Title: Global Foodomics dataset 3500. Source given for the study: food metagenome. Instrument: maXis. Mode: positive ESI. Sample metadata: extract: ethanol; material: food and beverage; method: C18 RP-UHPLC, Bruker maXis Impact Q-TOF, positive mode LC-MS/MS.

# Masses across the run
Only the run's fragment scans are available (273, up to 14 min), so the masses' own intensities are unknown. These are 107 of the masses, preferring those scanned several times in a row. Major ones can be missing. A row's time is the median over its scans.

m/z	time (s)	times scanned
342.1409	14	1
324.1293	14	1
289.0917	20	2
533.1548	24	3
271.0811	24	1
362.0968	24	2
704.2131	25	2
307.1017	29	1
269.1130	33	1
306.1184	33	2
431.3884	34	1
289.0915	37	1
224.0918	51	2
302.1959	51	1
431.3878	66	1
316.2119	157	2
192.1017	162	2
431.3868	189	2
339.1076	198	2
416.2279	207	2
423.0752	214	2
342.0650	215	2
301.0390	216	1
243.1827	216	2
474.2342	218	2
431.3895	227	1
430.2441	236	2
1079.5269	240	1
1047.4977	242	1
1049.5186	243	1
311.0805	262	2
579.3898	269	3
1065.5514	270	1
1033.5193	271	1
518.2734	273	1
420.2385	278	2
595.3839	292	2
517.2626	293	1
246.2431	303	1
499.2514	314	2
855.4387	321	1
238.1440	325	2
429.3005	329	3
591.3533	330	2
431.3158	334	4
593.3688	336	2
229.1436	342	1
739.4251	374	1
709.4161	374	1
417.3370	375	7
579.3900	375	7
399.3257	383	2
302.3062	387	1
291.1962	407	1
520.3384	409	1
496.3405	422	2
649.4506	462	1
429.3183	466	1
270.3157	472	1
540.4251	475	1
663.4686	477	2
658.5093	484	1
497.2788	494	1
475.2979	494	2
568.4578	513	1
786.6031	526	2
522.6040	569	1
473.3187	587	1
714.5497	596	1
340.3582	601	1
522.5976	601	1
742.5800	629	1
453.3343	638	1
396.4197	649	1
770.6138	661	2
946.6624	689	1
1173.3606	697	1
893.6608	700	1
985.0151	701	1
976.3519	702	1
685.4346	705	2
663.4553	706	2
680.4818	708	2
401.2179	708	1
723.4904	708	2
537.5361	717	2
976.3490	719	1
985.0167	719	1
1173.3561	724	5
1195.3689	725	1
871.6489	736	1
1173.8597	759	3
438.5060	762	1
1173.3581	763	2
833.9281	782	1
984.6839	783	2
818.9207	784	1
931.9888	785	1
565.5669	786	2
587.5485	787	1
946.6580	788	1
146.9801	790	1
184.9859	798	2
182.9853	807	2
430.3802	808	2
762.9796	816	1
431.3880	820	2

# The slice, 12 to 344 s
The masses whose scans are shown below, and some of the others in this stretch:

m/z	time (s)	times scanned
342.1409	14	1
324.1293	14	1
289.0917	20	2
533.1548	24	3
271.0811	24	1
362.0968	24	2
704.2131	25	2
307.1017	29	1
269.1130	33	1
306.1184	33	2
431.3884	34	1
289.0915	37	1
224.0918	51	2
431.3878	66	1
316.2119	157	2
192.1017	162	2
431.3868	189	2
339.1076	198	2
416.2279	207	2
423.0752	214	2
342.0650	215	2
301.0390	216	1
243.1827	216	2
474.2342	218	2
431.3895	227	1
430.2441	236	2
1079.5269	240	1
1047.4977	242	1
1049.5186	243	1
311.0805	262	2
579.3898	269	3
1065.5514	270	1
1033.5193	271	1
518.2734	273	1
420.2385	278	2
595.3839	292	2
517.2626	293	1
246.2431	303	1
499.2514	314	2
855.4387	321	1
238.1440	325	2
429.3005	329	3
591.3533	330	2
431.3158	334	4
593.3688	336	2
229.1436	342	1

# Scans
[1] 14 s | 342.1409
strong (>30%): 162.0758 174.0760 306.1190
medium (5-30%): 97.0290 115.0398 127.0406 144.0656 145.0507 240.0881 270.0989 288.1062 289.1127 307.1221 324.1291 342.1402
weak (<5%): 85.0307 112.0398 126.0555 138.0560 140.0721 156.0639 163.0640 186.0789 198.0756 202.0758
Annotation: Likely formula C12H23NO10 ([M+H]+, ion C12H24NO10+). Estimated probability 0.96.
Assigned peaks:
- 97.0290 = C5H5O2+
- 112.0398 = C5H6NO2+
- 115.0398 = C5H7O3+
- 144.0656 = C6H10NO3+ loss of C6H14O7
- 162.0758 = C6H12NO4+ loss of C6H12O6
- 174.0760 = C7H12NO4+ loss of C5H12O6
- 289.1127 = C9H21O10+ loss of C3H3N
- 306.1190 = C12H20NO8+ loss of 2 H2O
- 324.1291 = C12H22NO9+ loss of H2O
- 342.1402 = precursor

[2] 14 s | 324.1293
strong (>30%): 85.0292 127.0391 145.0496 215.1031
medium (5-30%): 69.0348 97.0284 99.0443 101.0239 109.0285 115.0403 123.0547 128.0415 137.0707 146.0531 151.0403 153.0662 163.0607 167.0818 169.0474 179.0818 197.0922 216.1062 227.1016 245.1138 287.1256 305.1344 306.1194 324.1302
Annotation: Comes out with scan 1, and together they fit one molecule, C12H23NO10, as [M+H]+ there and [M+H-H2O]+ here. The ion is then C12H22NO9+.
Assigned peaks:
- 85.0292 = C4H5O2+
- 97.0284 = C5H5O2+
- 99.0443 = C5H7O2+
- 101.0239 = C4H5O3+
- 109.0285 = C6H5O2+
- 127.0391 = C6H7O3+ loss of C6H15NO6
- 145.0496 = C6H9O4+ loss of C6H13NO5
- 163.0607 = C6H11O5+ loss of C6H11NO4
- 306.1194 = C12H20NO8+ loss of H2O
- 324.1302 = precursor

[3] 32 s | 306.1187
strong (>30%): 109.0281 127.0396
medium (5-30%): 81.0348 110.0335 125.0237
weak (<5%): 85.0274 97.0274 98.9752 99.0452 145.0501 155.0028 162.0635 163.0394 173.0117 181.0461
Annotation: Likely formula C12H16O8 ([M+NH4]+, ion C12H20NO8+). Estimated probability 0.96.
Structure candidates for C12H16O8 [M+NH4]+, most likely first:
- O=Cc1ccc(COC2OC(CO)C(O)C(O)C2O)o1 23%
- OCc1ccc(C2OCC3OC(O)C(O)C(O)C3O2)o1 (in silico) 8%
- not listed 69%
Assigned peaks:
- 109.0281 = C6H5O2+ loss of C6H15NO6
- 125.0237 = C6H5O3+ loss of C6H15NO5
- 127.0396 = C6H7O3+ loss of C6H13NO5

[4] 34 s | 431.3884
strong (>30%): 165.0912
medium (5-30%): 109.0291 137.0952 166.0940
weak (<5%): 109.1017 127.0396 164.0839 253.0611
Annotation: alpha-Tocopherol, Cc1c(C)c2c(c(C)c1O)CCC(C)(CCCC(C)CCCC(C)CCCC(C)C)O2 or a close isomer (C29H50O2, [M+H]+). Estimated probability 0.93. Likely class: Prenol lipids.
Assigned peaks:
- 109.0291 = C6H5O2+
- 137.0952 = C9H13O+
- 165.0912 = C10H13O2+

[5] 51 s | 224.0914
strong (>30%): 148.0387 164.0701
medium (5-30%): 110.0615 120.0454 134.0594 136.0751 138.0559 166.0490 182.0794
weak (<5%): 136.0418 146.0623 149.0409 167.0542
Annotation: Ion formula probably C11H14NO4+. This spectrum alone may not be enough to confirm it. Estimated probability 0.76.
Structure candidates for C11H13NO4 [M+H]+, most likely first:
- 3-(3-acetamido-4-hydroxyphenyl)propanoic acid, CC(=O)Nc1cc(CCC(=O)O)ccc1O 19%
- not listed 81%
Assigned peaks:
- 134.0594 = C8H8NO+ loss of C3H6O3
- 136.0751 = C8H10NO+ loss of C3H4O3
- 138.0559 = C7H8NO2+ loss of C4H6O2
- 148.0387 = C8H6NO2+ loss of C3H8O2
- 164.0701 = C9H10NO2+ loss of C2H4O2
- 166.0490 = C8H8NO3+ loss of C3H6O

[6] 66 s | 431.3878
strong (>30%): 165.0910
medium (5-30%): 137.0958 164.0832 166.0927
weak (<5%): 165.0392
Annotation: alpha-Tocopherol, Cc1c(C)c2c(c(C)c1O)CCC(C)(CCCC(C)CCCC(C)CCCC(C)C)O2 or a close isomer (C29H50O2, [M+H]+). Estimated probability 0.94. Likely class: Prenol lipids.
Assigned peaks:
- 137.0958 = C9H13O+
- 165.0910 = C10H13O2+

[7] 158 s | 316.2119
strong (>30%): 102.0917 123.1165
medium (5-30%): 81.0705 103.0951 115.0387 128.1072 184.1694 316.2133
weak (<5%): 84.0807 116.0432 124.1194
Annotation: Likely formula C16H29NO5 ([M+H]+, ion C16H30NO5+). Estimated probability 0.91. Likely class: Fatty Acyls.
Structure candidates for C16H29NO5 [M+H]+, most likely first:
- COC(=O)CCC(=O)OCCN1C(C)(C)CC(O)CC1(C)C 11%
- CC1(C)CC(OC(=O)CCCC(=O)O)CC(C)(C)N1CCO (in silico) 3%
- COC(=O)CCC(=O)OC1CC(C)(C)N(CCO)C(C)(C)C1 (in silico) 3%
- not listed 83%
Assigned peaks:
- 81.0705 = C6H9+
- 84.0807 = C5H10N+
- 102.0917 = C5H12NO+
- 115.0387 = C5H7O3+
- 123.1165 = C9H15+ loss of C7H15NO5
- 128.1072 = C7H14NO+ loss of C9H16O4
- 184.1694 = C11H22NO+ loss of C5H8O4
- 316.2133 = precursor

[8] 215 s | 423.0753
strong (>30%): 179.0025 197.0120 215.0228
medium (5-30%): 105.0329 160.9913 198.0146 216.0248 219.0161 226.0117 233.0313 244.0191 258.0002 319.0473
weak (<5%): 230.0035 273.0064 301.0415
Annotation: Candidate ion formulas, none certain: C20H15N4O5S+ 0.09. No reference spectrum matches.

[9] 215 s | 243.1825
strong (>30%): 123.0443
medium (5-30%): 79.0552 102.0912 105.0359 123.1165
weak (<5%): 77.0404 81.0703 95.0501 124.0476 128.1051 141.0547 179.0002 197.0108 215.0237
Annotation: Small ions: 123.1165 C9H15+, 102.0912 C5H12NO+. No confident formula. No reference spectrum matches.

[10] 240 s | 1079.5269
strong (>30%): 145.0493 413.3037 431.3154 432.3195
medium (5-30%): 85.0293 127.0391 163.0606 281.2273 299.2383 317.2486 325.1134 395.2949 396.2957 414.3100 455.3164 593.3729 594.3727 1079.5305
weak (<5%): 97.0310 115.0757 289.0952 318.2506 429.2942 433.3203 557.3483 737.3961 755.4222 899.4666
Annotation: [M+H]+ of C51H82O24; a weak lead is CC1CCC2(OC1)OC1CC3C4CCC5CC(OC6OC(CO)C(OC7OC(CO)C(O)C(OC8OC(CO)C(O)C(O)C8O)C7OC7OC(CO)C(O)C(O)C7O)C(O)C6O)CCC5(C)C4CC(=O)C3(C)C1C2C or something close to it. Estimated probability 0.51.
Assigned peaks:
- 85.0293 = C4H5O2+
- 115.0757 = C6H11O2+
- 127.0391 = C6H7O3+
- 145.0493 = C6H9O4+
- 163.0606 = C6H11O5+
- 281.2273 = C21H29+
- 299.2383 = C21H31O+
- 317.2486 = C21H33O2+
- 325.1134 = C12H21O10+
- 395.2949 = C27H39O2+
- 413.3037 = C27H41O3+
- 431.3154 = C27H43O4+
- 455.3164 = C29H43O4+
- 1079.5305 = precursor

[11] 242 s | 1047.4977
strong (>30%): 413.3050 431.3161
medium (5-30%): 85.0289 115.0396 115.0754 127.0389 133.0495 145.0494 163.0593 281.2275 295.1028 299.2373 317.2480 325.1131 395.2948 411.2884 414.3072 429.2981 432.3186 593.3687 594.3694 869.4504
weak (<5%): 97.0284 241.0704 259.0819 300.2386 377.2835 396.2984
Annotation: Small ions: 127.0389 C6H7O3+, 115.0754 C6H11O2+, 115.0396 C5H7O3+, 85.0289 C4H5O2+. No confident formula. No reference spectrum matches.

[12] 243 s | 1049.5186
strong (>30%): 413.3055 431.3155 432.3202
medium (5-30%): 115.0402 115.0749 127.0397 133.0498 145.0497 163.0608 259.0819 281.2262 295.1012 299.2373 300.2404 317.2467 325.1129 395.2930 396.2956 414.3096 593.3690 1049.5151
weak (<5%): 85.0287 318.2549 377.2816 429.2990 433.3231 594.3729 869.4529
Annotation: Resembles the [M+H]+ spectrum of a known compound (CC1CCC2(OC1)OC1CC3C4CCC5CC(OC6OC(CO)C(OC7OC(CO)C(O)C(OC8OCC(O)C(O)C8O)C7OC7OC(CO)C(O)C(O)C7O)C(O)C6O)C(O)CC5(C)C4=CC(=O)C3(C)C1C2C, m/z 1063.4956); the precursor differs by +H2 -O. So [M+H]+ of C50H80O23. Probably a carbonyl reduced to CH2; the site is not known. The link is tentative.
Assigned peaks:
- 85.0287 = C4H5O2+
- 127.0397 = C6H7O3+
- 133.0498 = C5H9O4+
- 145.0497 = C6H9O4+
- 163.0608 = C6H11O5+
- 259.0819 = C11H15O7+
- 281.2262 = C21H29+
- 299.2373 = C21H31O+
- 317.2467 = C21H33O2+
- 325.1129 = C12H21O10+
- 395.2930 = C27H39O2+
- 413.3055 = C27H41O3+
- 431.3155 = C27H43O4+
- 593.3690 = C33H53O9+
- 1049.5151 = precursor

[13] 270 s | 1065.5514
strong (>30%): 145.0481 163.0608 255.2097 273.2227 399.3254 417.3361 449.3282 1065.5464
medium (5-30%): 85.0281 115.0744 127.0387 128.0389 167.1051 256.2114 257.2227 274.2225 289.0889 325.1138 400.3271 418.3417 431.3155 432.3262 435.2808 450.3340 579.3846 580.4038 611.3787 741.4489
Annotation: Tomatoside A, CC(CCC1(O)OC2CC3C4CCC5CC(OC6OC(CO)C(OC7OC(CO)C(O)C(O)C7OC7OC(CO)C(O)C(O)C7O)C(O)C6O)CCC5(C)C4CCC3(C)C2C1C)COC1OC(CO)C(O)C(O)C1O or a close isomer (C51H86O24, [M+H-H2O]+). Estimated probability 0.94. Likely class: Steroids and steroid derivatives.
Assigned peaks:
- 85.0281 = C4H5O2+
- 115.0744 = C6H11O2+
- 127.0387 = C6H7O3+
- 163.0608 = C6H11O5+
- 255.2097 = C19H27+
- 325.1138 = C12H21O10+
- 399.3254 = C27H43O2+
- 417.3361 = C27H45O3+
- 431.3155 = C27H43O4+
- 449.3282 = C27H45O5+
- 611.3787 = C33H55O10+
- 1065.5464 = precursor

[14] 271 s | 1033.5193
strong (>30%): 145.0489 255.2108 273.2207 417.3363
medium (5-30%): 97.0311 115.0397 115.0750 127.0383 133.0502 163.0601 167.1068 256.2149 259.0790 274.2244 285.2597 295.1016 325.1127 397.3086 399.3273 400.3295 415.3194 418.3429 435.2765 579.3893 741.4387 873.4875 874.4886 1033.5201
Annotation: Likely formula C50H82O23 ([M+H-H2O]+, ion C50H81O22+). Estimated probability 0.84.
Structure candidates, most likely first:
- Gitonin, CC1CCC2(OC1)OC1CC3C4CCC5CC(OC6OC(CO)C(OC7OC(CO)C(O)C(OC8OCC(O)C(O)C8O)C7OC7OC(CO)C(O)C(O)C7O)C(O)C6O)C(O)CC5(C)C4CCC3(C)C1C2C as [M+H-H2O]+ 6%
- CC1CCC2(OC1)OC1CC3C4CC=C5CC(OC6OC(CO)C(OC7OC(CO)C(O)C(OC8OCC(O)C(O)C8O)C7OC7OC(CO)C(O)C(O)C7O)C(O)C6O)CCC5(C)C4CCC3(C)C1C2C as [M+H]+ 4%
- CC(CCC1(O)OC2CC3C4CC=C5CC(OC6OC(CO)C(OC7OC(CO)C(O)C(OC8OCC(O)C(O)C8O)C7O)C(O)C6O)CCC5(C)C4CCC3(C)C2C1C)COC1OC(CO)C(O)C(O)C1O as [M+H-H2O]+ 3%
- not listed 87%
Assigned peaks:
- 115.0397 = C5H7O3+
- 115.0750 = C6H11O2+
- 127.0383 = C6H7O3+
- 133.0502 = C5H9O4+
- 145.0489 = C6H9O4+
- 163.0601 = C6H11O5+
- 167.1068 = C10H15O2+
- 255.2108 = C19H27+
- 273.2207 = C19H29O+
- 295.1016 = C11H19O9+
- 325.1127 = C12H21O10+
- 397.3086 = C27H41O2+
- 399.3273 = C27H43O2+
- 415.3194 = C27H43O3+
- 417.3363 = C27H45O3+
- 418.3429 = C27H46O3+•
- 579.3893 = C33H55O8+
- 1033.5201 = precursor

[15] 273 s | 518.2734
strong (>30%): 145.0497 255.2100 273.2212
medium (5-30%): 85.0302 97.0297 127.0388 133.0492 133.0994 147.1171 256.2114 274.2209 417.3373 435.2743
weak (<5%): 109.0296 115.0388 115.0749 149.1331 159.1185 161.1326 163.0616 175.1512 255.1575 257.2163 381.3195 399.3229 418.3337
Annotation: Small ions: 147.1171 C11H15+, 145.0497 C6H9O4+, 127.0388 C6H7O3+. No confident formula. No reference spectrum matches.

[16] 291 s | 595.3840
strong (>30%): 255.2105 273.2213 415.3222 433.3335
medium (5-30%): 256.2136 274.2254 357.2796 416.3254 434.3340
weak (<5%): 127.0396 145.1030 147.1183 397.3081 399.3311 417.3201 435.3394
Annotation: Likely formula C33H54O9 ([M+H]+, ion C33H55O9+). Estimated probability 0.98. Likely class: Steroids and steroid derivatives.
Assigned peaks:
- 255.2105 = C19H27+
- 273.2213 = C19H29O+
- 357.2796 = C24H37O2+
- 415.3222 = C27H43O3+ loss of C6H12O6

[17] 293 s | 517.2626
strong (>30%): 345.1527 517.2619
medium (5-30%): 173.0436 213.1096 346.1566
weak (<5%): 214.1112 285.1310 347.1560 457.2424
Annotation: Likely formula C23H42O11 ([M+Na]+, ion C23H42NaO11+). Estimated probability 0.98.
Structure candidates for C23H42O11 [M+Na]+, most likely first:
- CCC(C)C(CC(O)CC(=O)O)OC(=O)CC(O)CC(OC1OC(CO)C(O)C1O)C(C)CC 11%
- not listed 89%
Assigned peaks:
- 173.0436 = C7H9O5+
- 213.1096 = C9H18NaO4+
- 345.1527 = C14H26NaO8+ loss of C9H16O3
- 517.2619 = precursor

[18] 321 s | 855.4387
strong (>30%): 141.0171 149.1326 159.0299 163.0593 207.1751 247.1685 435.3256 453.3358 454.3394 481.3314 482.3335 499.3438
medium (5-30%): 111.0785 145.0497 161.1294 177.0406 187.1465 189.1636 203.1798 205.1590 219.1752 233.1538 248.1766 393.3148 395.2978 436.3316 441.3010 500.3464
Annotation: Likely formula C43H66O17 ([M+H]+, ion C43H67O17+). Estimated probability 0.94.
Structure candidates for C43H66O17 [M+H]+, most likely first:
- COC(=O)C1(C)CCC2(C(=O)OC3OC(CO)C(O)C(O)C3O)CCC3(C)C(=CCC4C5(C)CCC(OC6OC(C(=O)O)C(O)C(O)C6O)C(C)(CO)C5CCC43C)C2C1 (in silico) 11%
- not listed 89%
Assigned peaks:
- 145.0497 = C6H9O4+
- 149.1326 = C11H17+
- 163.0593 = C6H11O5+
- 189.1636 = C14H21+
- 203.1798 = C15H23+
- 205.1590 = C14H21O+
- 207.1751 = C14H23O+
- 219.1752 = C15H23O+
- 233.1538 = C15H21O2+
- 247.1685 = C16H23O2+
- 248.1766 = C16H24O2+•
- 393.3148 = C28H41O+
- 435.3256 = C30H43O2+
- 441.3010 = C28H41O4+
- 453.3358 = C30H45O3+
- 481.3314 = C31H45O4+
- 499.3438 = C31H47O5+

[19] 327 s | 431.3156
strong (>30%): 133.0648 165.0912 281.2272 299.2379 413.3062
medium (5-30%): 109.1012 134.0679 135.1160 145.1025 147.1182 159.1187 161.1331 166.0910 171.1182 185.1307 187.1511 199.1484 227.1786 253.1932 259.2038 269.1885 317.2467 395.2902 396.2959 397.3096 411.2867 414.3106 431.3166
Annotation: The ion is C27H43O4+. Estimated probability 1.00.
Assigned peaks:
- 109.1012 = C8H13+
- 133.0648 = C9H9O+
- 135.1160 = C10H15+
- 161.1331 = C12H17+
- 165.0912 = C10H13O2+
- 199.1484 = C15H19+
- 227.1786 = C17H23+
- 281.2272 = C21H29+ loss of C6H14O4
- 299.2379 = C21H31O+ loss of C6H12O3
- 317.2467 = C21H33O2+ loss of C6H10O2
- 413.3062 = C27H41O3+ loss of H2O
- 431.3166 = precursor

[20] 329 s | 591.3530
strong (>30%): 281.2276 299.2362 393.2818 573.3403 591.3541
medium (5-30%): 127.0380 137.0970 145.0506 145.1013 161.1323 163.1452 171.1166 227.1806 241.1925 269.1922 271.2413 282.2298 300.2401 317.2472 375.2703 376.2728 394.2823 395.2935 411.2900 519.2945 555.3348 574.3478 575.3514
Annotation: Ion formula probably C33H51O9+. Estimated probability 0.86.
Assigned peaks:
- 127.0380 = C6H7O3+
- 137.0970 = C9H13O+
- 145.1013 = C11H13+
- 161.1323 = C12H17+
- 171.1166 = C13H15+
- 271.2413 = C20H31+
- 281.2276 = C21H29+
- 299.2362 = C21H31O+
- 317.2472 = C21H33O2+
- 395.2935 = C27H39O2+ loss of C6H12O7
- 411.2900 = C27H39O3+ loss of C6H12O6
- 519.2945 = C29H43O8+ loss of C4H8O
- 573.3403 = C33H49O8+ loss of H2O
- 574.3478 = C33H50O8+•
- 591.3541 = precursor

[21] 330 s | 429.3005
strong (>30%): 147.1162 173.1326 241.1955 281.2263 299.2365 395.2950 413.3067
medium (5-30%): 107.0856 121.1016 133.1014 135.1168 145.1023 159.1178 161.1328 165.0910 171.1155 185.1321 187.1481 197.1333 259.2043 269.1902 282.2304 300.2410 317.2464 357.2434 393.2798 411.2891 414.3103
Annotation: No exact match. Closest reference: Hecogenin, CC1CCC2(OC1)OC1CC3C4CCC5CC(O)CCC5(C)C4CC(=O)C3(C)C1C2C ([M+H]+ 431.3156), shifted by -2.0157 (-H2). Likely C27H40O4, observed as [M+H]+. Suggests two fewer hydrogens (one more ring or double bond). The scaffold is a hypothesis.
Assigned peaks:
- 107.0856 = C8H11+
- 121.1016 = C9H13+
- 133.1014 = C10H13+
- 135.1168 = C10H15+
- 147.1162 = C11H15+
- 159.1178 = C12H15+
- 161.1328 = C12H17+
- 173.1326 = C13H17+
- 185.1321 = C14H17+
- 187.1481 = C14H19+
- 197.1333 = C15H17+
- 241.1955 = C18H25+ loss of C9H16O4
- 269.1902 = C19H25O+ loss of C8H16O3
- 281.2263 = C21H29+ loss of C6H12O4
- 299.2365 = C21H31O+ loss of C6H10O3
- 317.2464 = C21H33O2+ loss of C6H8O2
- 393.2798 = C27H37O2+ loss of 2 H2O
- 411.2891 = C27H39O3+ loss of H2O

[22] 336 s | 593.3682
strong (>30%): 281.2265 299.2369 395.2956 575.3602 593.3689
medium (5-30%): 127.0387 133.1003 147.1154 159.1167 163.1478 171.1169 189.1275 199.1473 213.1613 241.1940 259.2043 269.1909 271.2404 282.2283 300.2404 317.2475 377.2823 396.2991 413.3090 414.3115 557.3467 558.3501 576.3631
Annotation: Likely formula C33H52O9 ([M+H]+, ion C33H53O9+). Estimated probability 0.81.
Assigned peaks:
- 127.0387 = C6H7O3+
- 133.1003 = C10H13+
- 159.1167 = C12H15+
- 163.1478 = C12H19+
- 171.1169 = C13H15+
- 189.1275 = C13H17O+
- 199.1473 = C15H19+
- 269.1909 = C19H25O+
- 281.2265 = C21H29+
- 299.2369 = C21H31O+
- 317.2475 = C21H33O2+
- 395.2956 = C27H39O2+ loss of C6H14O7
- 557.3467 = C33H49O7+ loss of 2 H2O
- 575.3602 = C33H51O8+ loss of H2O
- 593.3689 = precursor

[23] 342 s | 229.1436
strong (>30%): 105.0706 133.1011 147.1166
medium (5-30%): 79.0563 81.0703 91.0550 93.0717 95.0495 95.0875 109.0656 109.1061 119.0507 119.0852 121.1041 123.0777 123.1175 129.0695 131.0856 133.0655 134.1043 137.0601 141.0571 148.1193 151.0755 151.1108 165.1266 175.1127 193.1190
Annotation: Likely formula C12H20O4 ([M+H]+, ion C12H21O4+). Estimated probability 0.89.
Assigned peaks:
- 81.0703 = C6H9+ loss of C6H12O4
- 91.0550 = C7H7+
- 95.0495 = C6H7O+ loss of C6H14O3
- 105.0706 = C8H9+
- 109.0656 = C7H9O+ loss of C5H12O3
- 119.0852 = C9H11+
- 123.1175 = C9H15+ loss of C3H6O4
- 129.0695 = C10H9+
- 131.0856 = C10H11+
- 133.0655 = C9H9O+
- 133.1011 = C10H13+
- 147.1166 = C11H15+
- 151.0755 = C9H11O2+
- 151.1108 = C10H15O+ loss of C2H6O3
- 165.1266 = C11H17O+ loss of CH2O2 + H2O
- 175.1127 = C12H15O+ loss of 3 H2O

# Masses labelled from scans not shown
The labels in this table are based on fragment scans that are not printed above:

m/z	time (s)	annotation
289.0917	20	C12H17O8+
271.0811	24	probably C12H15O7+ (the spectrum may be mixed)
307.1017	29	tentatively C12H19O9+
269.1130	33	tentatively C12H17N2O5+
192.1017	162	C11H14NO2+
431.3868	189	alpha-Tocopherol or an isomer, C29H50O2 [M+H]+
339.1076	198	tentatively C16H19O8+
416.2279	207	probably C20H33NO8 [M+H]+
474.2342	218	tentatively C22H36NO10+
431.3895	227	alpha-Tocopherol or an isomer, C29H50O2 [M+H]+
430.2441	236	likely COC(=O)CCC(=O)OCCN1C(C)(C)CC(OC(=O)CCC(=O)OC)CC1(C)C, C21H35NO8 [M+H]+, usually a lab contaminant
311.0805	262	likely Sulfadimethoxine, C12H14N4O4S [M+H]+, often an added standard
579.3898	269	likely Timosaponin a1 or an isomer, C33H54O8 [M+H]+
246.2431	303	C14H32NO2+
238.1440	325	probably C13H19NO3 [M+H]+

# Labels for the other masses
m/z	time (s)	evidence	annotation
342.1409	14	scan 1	probably C12H23NO10 [M+H]+
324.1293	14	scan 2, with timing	probably [M+H-H2O]+ of the molecule that gives 342.1409 (C12H23NO10)
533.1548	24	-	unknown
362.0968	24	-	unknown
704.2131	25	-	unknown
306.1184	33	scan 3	probably C12H16O8 [M+NH4]+
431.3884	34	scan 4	alpha-Tocopherol or an isomer, C29H50O2 [M+H]+
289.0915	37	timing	probably [M+H]+ of the molecule that gives 306.1184 (C12H16O8)
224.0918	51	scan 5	tentatively C11H14NO4+
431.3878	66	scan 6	alpha-Tocopherol or an isomer, C29H50O2 [M+H]+
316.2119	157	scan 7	probably C16H29NO5 [M+H]+
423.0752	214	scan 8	unknown
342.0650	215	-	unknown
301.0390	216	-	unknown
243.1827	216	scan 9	unknown
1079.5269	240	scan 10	tentatively CC1CCC2(OC1)OC1CC3C4CCC5CC(OC6OC(CO)C(OC7OC(CO)C(O)C(OC8OC(CO)C(O)C(O)C8O)C7OC7OC(CO)C(O)C(O)C7O)C(O)C6O)CCC5(C)C4CC(=O)C3(C)C1C2C or an isomer, C51H82O24 [M+H]+
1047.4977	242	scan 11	unknown
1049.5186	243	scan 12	probably C50H80O23 [M+H]+
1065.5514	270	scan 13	Tomatoside A or an isomer, C51H86O24 [M+H-H2O]+
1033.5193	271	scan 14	probably C50H82O23 [M+H-H2O]+
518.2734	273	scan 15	unknown
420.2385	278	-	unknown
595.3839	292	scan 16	probably C33H54O9 [M+H]+
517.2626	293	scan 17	probably C23H42O11 [M+Na]+
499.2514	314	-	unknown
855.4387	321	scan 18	probably C43H66O17 [M+H]+
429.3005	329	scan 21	probably C27H40O4 [M+H]+
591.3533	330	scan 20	tentatively C33H51O9+
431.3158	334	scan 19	C27H43O4+
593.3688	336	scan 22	probably C33H52O9 [M+H]+
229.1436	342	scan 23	probably C12H20O4 [M+H]+

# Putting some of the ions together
- At 14 s, 2 masses probably come from one molecule, C12H23NO10: 342.1409 [M+H]+ and 324.1293 [M+H-H2O]+.
- At 33 s, 2 masses probably come from one molecule, C12H16O8: 306.1184 [M+NH4]+ and 289.0915 [M+H]+.